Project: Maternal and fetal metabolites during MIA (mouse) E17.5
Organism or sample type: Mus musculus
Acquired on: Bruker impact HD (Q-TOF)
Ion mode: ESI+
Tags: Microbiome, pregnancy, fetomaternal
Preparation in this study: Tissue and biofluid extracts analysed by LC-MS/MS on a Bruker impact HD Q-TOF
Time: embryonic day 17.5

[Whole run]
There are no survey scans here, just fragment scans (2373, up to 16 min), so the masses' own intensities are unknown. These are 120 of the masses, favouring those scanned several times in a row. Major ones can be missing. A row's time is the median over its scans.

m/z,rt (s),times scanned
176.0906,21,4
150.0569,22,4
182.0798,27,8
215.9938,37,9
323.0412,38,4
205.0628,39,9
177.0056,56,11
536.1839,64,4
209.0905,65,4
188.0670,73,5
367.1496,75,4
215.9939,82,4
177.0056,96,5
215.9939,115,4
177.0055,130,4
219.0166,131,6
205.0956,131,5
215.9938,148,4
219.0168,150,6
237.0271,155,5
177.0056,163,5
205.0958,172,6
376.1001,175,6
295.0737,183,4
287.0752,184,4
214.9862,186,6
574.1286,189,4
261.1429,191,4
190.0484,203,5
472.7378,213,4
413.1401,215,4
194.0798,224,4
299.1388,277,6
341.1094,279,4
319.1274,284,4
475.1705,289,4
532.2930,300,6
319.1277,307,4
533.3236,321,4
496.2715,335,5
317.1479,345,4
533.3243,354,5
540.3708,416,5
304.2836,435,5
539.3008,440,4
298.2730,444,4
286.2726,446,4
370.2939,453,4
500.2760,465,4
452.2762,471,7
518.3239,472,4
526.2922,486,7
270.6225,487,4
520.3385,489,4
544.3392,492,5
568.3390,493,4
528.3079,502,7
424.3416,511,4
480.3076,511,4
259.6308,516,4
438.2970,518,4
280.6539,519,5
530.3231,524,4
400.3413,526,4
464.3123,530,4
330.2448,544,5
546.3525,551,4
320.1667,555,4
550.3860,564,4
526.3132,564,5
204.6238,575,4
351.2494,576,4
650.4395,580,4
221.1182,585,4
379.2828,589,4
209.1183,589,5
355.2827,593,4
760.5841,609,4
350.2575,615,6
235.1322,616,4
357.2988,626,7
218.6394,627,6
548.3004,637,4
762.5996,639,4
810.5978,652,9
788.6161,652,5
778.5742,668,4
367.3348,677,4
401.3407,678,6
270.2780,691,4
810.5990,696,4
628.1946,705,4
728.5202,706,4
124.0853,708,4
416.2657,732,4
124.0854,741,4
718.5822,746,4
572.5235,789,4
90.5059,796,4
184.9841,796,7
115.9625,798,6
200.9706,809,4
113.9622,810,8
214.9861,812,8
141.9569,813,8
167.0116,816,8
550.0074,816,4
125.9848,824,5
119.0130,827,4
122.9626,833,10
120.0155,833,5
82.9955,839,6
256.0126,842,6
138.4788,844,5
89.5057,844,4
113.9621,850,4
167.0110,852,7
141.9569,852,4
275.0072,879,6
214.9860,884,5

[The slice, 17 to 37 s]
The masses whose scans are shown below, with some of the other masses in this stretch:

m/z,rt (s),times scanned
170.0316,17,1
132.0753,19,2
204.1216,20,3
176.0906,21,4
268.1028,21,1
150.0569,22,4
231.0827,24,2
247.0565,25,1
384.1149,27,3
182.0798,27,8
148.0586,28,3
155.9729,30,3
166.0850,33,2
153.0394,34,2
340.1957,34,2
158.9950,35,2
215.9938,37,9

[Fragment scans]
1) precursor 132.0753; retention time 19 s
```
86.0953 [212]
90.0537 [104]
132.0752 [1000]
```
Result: Ion formula C4H10N3O2+; adduct and structure open.

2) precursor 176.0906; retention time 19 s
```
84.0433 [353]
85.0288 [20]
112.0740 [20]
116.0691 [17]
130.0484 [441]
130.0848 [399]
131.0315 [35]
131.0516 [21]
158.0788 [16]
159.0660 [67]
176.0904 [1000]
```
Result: Likely Poly(gamma-ethyl L-glutamate), CCOC(=O)CCC(N)C(=O)O (C7H13NO4, [M+H]+). Estimated probability 0.76. Class: Carboxylic acids and derivatives.
Fragment ions: 176.0904 = precursor | 130.0848 = C6H12NO2+ (loss of CH2O2) | 130.0484 = C5H8NO3+ (loss of C2H6O) | 112.0740 = C6H10NO+ (loss of CH2O2 + H2O) | 85.0288 = C4H5O2+ (loss of C3H9NO2) | 84.0433 = C4H6NO+ (loss of C3H8O3)
Structure candidates for C7H13NO4 [M+H]+, most likely first: Poly(gamma-ethyl L-glutamate), CCOC(=O)CCC(N)C(=O)O, p=0.76 | not listed, p=0.24

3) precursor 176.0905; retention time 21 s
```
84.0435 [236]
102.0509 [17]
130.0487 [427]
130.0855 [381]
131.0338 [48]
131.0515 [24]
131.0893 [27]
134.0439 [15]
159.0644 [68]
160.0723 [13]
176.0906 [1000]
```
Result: Likely Poly(gamma-ethyl L-glutamate), CCOC(=O)CCC(N)C(=O)O (C7H13NO4, [M+H]+). Estimated probability 0.75. Class: Carboxylic acids and derivatives.
Fragment ions: 176.0906 = precursor | 159.0644 = C7H11O4+ (loss of NH3) | 131.0338 = C5H7O4+ (loss of C2H7N) | 130.0855 = C6H12NO2+ (loss of CH2O2) | 130.0487 = C5H8NO3+ (loss of C2H6O) | 84.0435 = C4H6NO+ (loss of C3H8O3)
Structure candidates for C7H13NO4 [M+H]+, most likely first: Poly(gamma-ethyl L-glutamate), CCOC(=O)CCC(N)C(=O)O, p=0.75 | not listed, p=0.25

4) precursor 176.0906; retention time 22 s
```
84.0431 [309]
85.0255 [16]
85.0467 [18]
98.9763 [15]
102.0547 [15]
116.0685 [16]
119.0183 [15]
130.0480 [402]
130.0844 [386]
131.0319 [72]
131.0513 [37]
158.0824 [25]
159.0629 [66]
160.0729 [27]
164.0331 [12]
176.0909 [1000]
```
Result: Likely Poly(gamma-ethyl L-glutamate), CCOC(=O)CCC(N)C(=O)O (C7H13NO4, [M+H]+). Estimated probability 0.75. Class: Carboxylic acids and derivatives.
Fragment ions: 176.0909 = precursor | 159.0629 = C7H11O4+ (loss of NH3) | 131.0319 = C5H7O4+ (loss of C2H7N) | 130.0844 = C6H12NO2+ (loss of CH2O2) | 130.0480 = C5H8NO3+ (loss of C2H6O) | 116.0685 = C5H10NO2+ (loss of C2H4O2) | 84.0431 = C4H6NO+ (loss of C3H8O3)
Structure candidates for C7H13NO4 [M+H]+, most likely first: Poly(gamma-ethyl L-glutamate), CCOC(=O)CCC(N)C(=O)O, p=0.75 | not listed, p=0.25

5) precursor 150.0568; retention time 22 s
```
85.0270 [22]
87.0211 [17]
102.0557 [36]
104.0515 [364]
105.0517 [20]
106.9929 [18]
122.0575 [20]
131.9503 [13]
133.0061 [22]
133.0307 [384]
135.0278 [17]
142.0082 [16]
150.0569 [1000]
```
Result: Likely Methionine, CSCCC(N)C(=O)O (C5H11NO2S, [M+H]+). A better scan would help confirm this. Estimated probability 0.72.
Fragment ions: 150.0569 = precursor | 133.0307 = C5H9O2S+ (loss of NH3) | 104.0515 = C4H10NS+ (loss of CH2O2) | 85.0270 = C4H5O2+
Structure candidates for C5H11NO2S [M+H]+, most likely first: Methionine, CSCCC(N)C(=O)O, p=0.72 | not listed, p=0.28

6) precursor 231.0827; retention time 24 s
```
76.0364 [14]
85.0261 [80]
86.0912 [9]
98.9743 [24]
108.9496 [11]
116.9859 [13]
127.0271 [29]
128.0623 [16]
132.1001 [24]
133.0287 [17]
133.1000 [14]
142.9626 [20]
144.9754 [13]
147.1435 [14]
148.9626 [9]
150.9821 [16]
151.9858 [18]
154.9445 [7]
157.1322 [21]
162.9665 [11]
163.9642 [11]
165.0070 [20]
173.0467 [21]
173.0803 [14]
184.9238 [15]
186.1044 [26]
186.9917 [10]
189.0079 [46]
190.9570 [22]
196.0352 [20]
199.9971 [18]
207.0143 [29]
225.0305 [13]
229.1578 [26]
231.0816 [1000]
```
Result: Losses from the precursor: C6H10O4 to 85.0261. Fragments with one fitting formula: 133.1000 C10H13+.

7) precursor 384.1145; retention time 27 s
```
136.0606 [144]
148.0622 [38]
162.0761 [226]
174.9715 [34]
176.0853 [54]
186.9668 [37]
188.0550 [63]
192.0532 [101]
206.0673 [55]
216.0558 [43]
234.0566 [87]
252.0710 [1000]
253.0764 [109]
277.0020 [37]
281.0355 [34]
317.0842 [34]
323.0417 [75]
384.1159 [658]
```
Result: Level 3: C14H17N5O8 | [M+H]+ | S-N6-succinyladenosine or isomer | O=C(O)CC(Nc1ncnc2c1ncn2C1OC(CO)C(O)C1O)C(=O)O.
Fragment ions: 384.1159 = precursor | 252.0710 = C9H10N5O4+ (loss of C5H8O4) | 162.0761 = C7H8N5+ | 136.0606 = C5H6N5+

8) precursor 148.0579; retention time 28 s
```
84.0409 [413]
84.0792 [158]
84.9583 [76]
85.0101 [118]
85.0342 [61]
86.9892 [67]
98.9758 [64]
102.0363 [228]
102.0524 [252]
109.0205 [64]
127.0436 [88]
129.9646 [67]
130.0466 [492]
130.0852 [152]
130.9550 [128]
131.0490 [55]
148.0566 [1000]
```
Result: Losses from the precursor: H2O to 130.0466, CH2O2 to 102.0524, CH2O2 + H2O to 84.0409.

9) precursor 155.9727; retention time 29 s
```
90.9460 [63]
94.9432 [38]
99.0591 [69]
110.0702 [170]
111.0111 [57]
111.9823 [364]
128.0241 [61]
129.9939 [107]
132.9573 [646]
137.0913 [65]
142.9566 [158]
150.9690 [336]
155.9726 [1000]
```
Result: Likely inorganic or metal-containing ion. Estimated probability 0.80.

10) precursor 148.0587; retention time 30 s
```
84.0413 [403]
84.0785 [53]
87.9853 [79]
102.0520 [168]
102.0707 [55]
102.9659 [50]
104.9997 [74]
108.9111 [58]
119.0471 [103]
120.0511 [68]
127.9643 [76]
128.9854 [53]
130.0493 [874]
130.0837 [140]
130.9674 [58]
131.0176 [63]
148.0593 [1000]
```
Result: Tentative composition C5H10NO4+. A better scan would help confirm this. Estimated probability 0.69.
Fragment ions: 148.0593 = precursor | 130.0493 = C5H8NO3+ (loss of H2O)
Structure candidates for C5H9NO4 [M+H]+, most likely first: glutamic acid, NC(CCC(=O)O)C(=O)O, p=0.42 | not listed, p=0.58

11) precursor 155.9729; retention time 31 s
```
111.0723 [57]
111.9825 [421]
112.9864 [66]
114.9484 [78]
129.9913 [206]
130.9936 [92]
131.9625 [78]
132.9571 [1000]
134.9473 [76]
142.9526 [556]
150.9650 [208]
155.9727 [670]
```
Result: Likely inorganic or metal-containing ion. Estimated probability 0.80.

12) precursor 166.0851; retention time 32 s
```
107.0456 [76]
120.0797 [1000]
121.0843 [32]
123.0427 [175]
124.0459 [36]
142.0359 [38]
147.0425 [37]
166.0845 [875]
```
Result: Tentatively Phenylalanine, NC(Cc1ccccc1)C(=O)O (C9H11NO2, [M+H]+). A better scan would help confirm this. Estimated probability 0.57.
Fragment ions: 166.0845 = precursor | 123.0427 = C7H7O2+ (loss of C2H5N) | 120.0797 = C8H10N+ (loss of CH2O2)
Structure candidates for C9H11NO2 [M+H]+, most likely first: Phenylalanine, NC(Cc1ccccc1)C(=O)O, p=0.57 | not listed, p=0.43

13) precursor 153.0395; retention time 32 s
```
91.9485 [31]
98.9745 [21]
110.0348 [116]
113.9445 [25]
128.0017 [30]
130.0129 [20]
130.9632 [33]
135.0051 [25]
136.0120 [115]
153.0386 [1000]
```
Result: Tentatively Oxypurinol, O=c1nc2[nH][nH]cc-2c(=O)[nH]1 (C5H4N4O2, [M+H]+). Estimated probability 0.56.
Fragment ions: 153.0386 = precursor | 110.0348 = C4H4N3O+ (loss of HNCO)
Structure candidates for C5H4N4O2 [M+H]+, most likely first: Oxypurinol, O=c1nc2[nH][nH]cc-2c(=O)[nH]1, p=0.56 | not listed, p=0.44

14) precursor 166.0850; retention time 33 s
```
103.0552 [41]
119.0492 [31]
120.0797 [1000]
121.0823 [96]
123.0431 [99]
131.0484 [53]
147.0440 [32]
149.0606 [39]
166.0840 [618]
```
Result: Ion formula C9H12NO2+; adduct and structure open. Estimated probability 1.00. Class: Carboxylic acids and derivatives.
Fragment ions: 166.0840 = precursor | 131.0484 = C9H7O+ (loss of H2O + NH3) | 123.0431 = C7H7O2+ (loss of C2H5N) | 120.0797 = C8H10N+ (loss of CH2O2)

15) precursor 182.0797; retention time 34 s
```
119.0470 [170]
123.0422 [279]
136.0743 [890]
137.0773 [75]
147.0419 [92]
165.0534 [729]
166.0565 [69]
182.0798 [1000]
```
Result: Putatively Tyrosine (C9H11NO3, [M+H]+): NC(Cc1ccc(O)cc1)C(=O)O.
Fragment ions: 182.0798 = precursor | 165.0534 = C9H9O3+ (loss of NH3) | 147.0419 = C9H7O2+ (loss of H2O + NH3) | 136.0743 = C8H10NO+ (loss of CH2O2) | 123.0422 = C7H7O2+ (loss of C2H5NO) | 119.0470 = C8H7O+ (loss of CH5NO2)

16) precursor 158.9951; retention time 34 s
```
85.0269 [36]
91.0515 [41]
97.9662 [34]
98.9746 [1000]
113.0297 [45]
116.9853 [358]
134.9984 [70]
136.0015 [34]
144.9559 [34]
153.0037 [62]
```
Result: Likely inorganic or metal-containing ion. Estimated probability 0.80.

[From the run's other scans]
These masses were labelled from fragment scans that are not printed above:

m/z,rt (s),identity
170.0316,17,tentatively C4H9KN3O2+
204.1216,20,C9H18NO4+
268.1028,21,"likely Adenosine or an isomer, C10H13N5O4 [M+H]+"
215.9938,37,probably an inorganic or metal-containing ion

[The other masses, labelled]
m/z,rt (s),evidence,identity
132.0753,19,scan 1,probably C4H10N3O2+
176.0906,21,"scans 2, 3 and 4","likely Poly(gamma-ethyl L-glutamate), C7H13NO4 [M+H]+"
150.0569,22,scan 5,"likely Methionine, C5H11NO2S [M+H]+"
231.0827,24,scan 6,unknown
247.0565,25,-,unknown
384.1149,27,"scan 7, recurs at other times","tentatively S-N6-succinyladenosine or an isomer, C14H17N5O8 [M+H]+ (perhaps background, or a peak's tail)"
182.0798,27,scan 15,"putatively Tyrosine, C9H11NO3 [M+H]+"
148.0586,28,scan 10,tentatively C5H10NO4+
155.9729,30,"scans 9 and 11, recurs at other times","probably an inorganic or metal-containing ion (perhaps background, or a peak's tail)"
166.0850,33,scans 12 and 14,"tentatively Phenylalanine, C9H11NO2 [M+H]+"
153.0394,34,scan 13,"tentatively Oxypurinol, C5H4N4O2 [M+H]+"
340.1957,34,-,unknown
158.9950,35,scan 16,probably an inorganic or metal-containing ion